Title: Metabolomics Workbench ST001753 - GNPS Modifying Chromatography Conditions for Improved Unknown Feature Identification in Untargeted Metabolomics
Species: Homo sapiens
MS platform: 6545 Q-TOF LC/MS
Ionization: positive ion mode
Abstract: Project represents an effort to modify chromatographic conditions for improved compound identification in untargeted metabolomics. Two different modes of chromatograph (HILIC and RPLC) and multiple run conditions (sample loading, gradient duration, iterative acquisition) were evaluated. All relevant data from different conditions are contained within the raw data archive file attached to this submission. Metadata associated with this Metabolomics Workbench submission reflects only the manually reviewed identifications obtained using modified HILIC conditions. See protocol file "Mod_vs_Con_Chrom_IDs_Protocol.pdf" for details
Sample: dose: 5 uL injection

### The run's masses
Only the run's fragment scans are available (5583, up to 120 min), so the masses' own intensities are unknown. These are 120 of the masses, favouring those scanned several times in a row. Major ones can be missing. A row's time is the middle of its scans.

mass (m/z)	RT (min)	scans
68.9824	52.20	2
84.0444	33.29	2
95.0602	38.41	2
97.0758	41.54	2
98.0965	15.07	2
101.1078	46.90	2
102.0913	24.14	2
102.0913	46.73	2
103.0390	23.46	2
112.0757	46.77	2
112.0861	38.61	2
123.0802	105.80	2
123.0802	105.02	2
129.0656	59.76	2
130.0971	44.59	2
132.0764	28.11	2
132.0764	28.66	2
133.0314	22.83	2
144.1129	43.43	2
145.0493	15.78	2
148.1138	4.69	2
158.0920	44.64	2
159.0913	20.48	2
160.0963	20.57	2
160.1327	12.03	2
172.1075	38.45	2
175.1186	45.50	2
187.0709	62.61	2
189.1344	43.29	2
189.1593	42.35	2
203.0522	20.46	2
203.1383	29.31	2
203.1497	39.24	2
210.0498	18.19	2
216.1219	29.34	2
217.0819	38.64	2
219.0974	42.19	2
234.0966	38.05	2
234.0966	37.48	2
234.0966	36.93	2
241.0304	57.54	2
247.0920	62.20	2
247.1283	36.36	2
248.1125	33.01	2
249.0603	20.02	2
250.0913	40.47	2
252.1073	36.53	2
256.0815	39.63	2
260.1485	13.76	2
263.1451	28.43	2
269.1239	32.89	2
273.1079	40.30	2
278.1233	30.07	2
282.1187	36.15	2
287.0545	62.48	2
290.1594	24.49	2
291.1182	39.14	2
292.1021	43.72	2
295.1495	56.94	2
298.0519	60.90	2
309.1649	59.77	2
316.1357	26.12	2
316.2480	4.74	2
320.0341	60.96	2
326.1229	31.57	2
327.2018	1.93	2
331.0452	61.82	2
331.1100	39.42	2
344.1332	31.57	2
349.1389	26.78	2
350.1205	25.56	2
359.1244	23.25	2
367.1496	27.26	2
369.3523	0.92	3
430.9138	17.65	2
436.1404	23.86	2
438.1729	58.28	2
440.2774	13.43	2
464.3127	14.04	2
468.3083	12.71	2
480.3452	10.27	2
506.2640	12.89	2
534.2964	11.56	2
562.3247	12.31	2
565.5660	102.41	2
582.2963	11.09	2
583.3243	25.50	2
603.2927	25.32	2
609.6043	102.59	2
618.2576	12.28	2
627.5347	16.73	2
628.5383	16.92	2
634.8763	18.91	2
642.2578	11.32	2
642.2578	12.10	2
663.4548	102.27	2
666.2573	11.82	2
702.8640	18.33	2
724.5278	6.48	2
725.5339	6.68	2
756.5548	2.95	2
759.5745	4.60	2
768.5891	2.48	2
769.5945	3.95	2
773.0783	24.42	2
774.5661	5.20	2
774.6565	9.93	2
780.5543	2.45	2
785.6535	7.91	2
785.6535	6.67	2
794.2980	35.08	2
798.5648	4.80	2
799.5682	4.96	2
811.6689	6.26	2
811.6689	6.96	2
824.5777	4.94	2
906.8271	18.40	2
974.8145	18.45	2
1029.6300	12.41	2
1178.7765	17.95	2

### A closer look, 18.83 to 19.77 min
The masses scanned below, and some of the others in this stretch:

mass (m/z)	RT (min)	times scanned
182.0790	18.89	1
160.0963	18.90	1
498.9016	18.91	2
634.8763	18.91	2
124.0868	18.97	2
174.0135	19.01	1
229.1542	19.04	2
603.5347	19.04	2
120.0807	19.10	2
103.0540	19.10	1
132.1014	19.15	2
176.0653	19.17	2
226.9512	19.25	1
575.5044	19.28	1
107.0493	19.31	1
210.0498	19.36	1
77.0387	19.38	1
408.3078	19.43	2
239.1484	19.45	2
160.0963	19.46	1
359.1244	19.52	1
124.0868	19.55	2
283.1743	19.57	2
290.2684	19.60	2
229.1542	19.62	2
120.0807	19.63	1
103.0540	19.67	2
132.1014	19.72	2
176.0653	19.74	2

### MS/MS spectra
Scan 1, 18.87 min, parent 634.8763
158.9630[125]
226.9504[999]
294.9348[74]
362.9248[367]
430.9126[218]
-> Reads as salt cluster ion.

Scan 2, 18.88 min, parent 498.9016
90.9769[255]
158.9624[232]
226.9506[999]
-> Reads as salt cluster ion.

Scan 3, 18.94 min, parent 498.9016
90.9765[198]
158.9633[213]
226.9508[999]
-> Reads as salt cluster ion.

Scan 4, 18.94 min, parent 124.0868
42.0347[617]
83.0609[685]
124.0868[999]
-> Fragments: 83.0609 C4H7N2+, 42.0347 C2H4N+. The ion is C6H10N3+.

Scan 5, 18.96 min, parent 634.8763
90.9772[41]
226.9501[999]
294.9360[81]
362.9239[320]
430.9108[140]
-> Reads as salt cluster ion.

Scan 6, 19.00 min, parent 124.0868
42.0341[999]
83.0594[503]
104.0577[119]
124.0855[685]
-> The ion is C6H10N3+.

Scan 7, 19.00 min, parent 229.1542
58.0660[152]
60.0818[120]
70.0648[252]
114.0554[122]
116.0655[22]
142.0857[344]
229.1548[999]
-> Assigned ions: 142.0857 C7H12NO2+, 70.0648 C4H8N+, 58.0660 C3H8N+. [M]+ of C11H21N2O3; best candidate, uncertain: Tmap, CC(C(=O)N1CCCC1C(=O)[O-])[N+](C)(C)C.
Structure candidates for C11H20N2O3 [M]+, most likely first: Tmap, CC(C(=O)N1CCCC1C(=O)[O-])[N+](C)(C)C: 70% | other: 30%

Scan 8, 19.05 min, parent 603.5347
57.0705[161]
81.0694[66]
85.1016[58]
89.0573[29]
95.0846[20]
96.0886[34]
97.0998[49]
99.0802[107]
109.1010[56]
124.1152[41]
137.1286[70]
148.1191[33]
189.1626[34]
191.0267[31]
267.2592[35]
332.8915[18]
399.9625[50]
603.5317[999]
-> Assigned ions: 99.0802 C6H11O+, 57.0705 C4H9+. Tentative composition C39H71O4+.

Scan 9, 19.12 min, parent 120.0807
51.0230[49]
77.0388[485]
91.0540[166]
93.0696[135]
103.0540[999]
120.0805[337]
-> The ion is C8H10N+.

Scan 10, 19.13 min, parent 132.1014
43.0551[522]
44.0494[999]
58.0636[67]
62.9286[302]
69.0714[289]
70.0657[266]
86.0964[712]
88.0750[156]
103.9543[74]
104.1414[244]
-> Mass differences fit CH2O2 to 86.0964. [M+H]+ of C6H13NO2; a weak lead is Leucine, CC(C)CC(N)C(=O)O or something close to it.
Structure candidates for C6H13NO2 [M+H]+, most likely first: Leucine, CC(C)CC(N)C(=O)O: 42% | other: 58%

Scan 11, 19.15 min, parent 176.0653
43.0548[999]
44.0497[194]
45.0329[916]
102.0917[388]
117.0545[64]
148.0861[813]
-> Small ions: 45.0329 C2H5O+, 44.0497 C2H6N+. Formula: undetermined. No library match.

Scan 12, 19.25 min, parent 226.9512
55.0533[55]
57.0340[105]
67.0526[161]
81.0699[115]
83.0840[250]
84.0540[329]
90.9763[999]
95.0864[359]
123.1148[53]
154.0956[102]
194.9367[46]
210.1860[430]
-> Formula: undetermined. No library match.

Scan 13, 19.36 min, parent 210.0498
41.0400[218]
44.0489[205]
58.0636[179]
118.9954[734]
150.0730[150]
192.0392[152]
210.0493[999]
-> Mass differences fit H2O to 192.0392. Small ions: 44.0489 C2H6N+. Tentative formulas, best first: C8H8N3O4+, score 0.41. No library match.

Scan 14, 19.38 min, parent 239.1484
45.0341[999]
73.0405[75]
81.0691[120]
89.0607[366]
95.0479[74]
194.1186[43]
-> [M+H]+ of C10H22O6, probably pentaethylene glycol, OCCOCCOCCOCCOCCO. A better scan would help confirm this.
Structure candidates for C10H22O6 [M+H]+, most likely first: pentaethylene glycol, OCCOCCOCCOCCOCCO: 76% | other: 24%

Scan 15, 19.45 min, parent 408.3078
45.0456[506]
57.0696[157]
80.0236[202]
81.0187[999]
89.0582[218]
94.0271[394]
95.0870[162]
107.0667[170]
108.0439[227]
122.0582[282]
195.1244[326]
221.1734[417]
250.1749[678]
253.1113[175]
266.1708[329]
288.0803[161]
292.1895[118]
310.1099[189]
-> Small ions: 80.0236 C3H2N3+, 57.0696 C4H9+. Formula: undetermined. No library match.

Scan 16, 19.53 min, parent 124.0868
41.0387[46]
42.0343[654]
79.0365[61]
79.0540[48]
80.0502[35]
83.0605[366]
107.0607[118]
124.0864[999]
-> The ion is C6H10N3+.

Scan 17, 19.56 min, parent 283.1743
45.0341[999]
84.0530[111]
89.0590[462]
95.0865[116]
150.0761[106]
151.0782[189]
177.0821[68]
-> Tentative composition C12H27O7+. Another ion of the same compound would help confirm this.

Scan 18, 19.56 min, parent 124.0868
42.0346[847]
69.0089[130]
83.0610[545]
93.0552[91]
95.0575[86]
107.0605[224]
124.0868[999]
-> Assigned product ions: 107.0605 C6H7N2+, 83.0610 C4H7N2+, 42.0346 C2H4N+. The ion is C6H10N3+.

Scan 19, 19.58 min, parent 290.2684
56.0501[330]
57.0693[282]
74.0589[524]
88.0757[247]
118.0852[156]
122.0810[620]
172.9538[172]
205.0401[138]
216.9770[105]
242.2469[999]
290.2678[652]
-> [M+H]+ of C16H35NO3; a weak lead is N,N-bis(2-hydroxyethyl)dodecan-1-amine oxide, CCCCCCCCCCCC[N+]([O-])(CCO)CCO or something close to it. Likely class: Organonitrogen compounds.
Structure candidates for C16H35NO3 [M+H]+, most likely first: N,N-bis(2-hydroxyethyl)dodecan-1-amine oxide, CCCCCCCCCCCC[N+]([O-])(CCO)CCO: 30% | other: 70%

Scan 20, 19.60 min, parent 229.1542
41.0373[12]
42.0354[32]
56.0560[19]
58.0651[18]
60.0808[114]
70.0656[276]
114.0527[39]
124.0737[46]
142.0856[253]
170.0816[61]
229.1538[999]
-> Mass differences fit C3H9N to 170.0816. [M]+ of C11H21N2O3; best candidate, uncertain: Tmap, CC(C(=O)N1CCCC1C(=O)[O-])[N+](C)(C)C. Likely class: Carboxylic acids and derivatives.
Structure candidates for C11H20N2O3 [M]+, most likely first: Tmap, CC(C(=O)N1CCCC1C(=O)[O-])[N+](C)(C)C: 70% | other: 30%

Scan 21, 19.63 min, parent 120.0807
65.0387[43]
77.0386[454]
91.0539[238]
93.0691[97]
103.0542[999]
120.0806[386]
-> The ion is C8H10N+.

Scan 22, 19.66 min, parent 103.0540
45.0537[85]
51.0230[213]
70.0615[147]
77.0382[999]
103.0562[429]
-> The ion is C8H7+.

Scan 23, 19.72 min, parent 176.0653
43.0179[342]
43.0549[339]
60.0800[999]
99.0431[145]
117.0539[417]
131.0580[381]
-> Small ions: 117.0539 C5H9O3+, 43.0179 C2H3O+. Tentative formulas, best first: C5H10N3O4+, score 0.16. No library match.

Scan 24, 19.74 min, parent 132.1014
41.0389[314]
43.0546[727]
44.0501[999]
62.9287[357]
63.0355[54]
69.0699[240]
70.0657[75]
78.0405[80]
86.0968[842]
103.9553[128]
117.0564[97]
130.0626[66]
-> Mass differences fit CH2O2 to 86.0968, C3H9NO2 to 41.0389. Assigned ions: 86.0968 C5H12N+, 44.0501 C2H6N+, 43.0546 C3H7+, 41.0389 C3H5+. [M+H]+ of C6H13NO2; a weak lead is Leucine, CC(C)CC(N)C(=O)O or something close to it.

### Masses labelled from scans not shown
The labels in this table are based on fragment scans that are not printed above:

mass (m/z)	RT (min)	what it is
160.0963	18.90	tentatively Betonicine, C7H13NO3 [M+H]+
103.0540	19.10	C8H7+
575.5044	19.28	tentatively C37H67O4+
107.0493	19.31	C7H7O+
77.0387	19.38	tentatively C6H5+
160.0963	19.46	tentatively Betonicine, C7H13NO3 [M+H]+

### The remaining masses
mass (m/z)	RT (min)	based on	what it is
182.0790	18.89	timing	probably [M+Na]+ of the molecule that gives 160.0963 (tentatively Betonicine)
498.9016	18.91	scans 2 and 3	probably a salt cluster ion
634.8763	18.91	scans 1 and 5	probably a salt cluster ion
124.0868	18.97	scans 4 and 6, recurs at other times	C6H10N3+ (perhaps background, or a peak's tail)
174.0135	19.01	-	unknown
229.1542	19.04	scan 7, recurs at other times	tentatively Tmap, C11H21N2O3 [M]+ (perhaps background, or a peak's tail)
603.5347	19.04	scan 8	tentatively C39H71O4+
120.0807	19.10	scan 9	C8H10N+
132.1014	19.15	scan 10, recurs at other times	tentatively Leucine or an isomer, C6H13NO2 [M+H]+ (perhaps background, or a peak's tail)
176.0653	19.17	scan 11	unknown
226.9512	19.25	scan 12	unknown
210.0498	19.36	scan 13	unknown
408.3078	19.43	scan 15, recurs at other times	unknown (perhaps background, or a peak's tail)
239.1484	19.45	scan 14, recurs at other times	likely pentaethylene glycol, C10H22O6 [M+H]+, usually a lab contaminant (perhaps background, or a peak's tail)
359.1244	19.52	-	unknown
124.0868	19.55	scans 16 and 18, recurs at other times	C6H10N3+ (perhaps background, or a peak's tail)
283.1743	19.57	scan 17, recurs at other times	tentatively C12H27O7+ (perhaps background, or a peak's tail)
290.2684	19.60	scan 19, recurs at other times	tentatively N,N-bis(2-hydroxyethyl)dodecan-1-amine oxide or an isomer, C16H35NO3 [M+H]+, usually a lab contaminant (perhaps background, or a peak's tail)
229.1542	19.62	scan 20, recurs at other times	tentatively Tmap, C11H21N2O3 [M]+ (perhaps background, or a peak's tail)
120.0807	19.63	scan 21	C8H10N+
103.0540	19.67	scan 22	C8H7+
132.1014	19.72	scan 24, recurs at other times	tentatively Leucine or an isomer, C6H13NO2 [M+H]+ (perhaps background, or a peak's tail)
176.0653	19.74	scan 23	unknown

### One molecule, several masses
- At 18.90 min, 2 masses probably come from one molecule, tentatively Betonicine (C7H13NO3): 160.0963 [M+H]+ and 182.0790 [M+Na]+.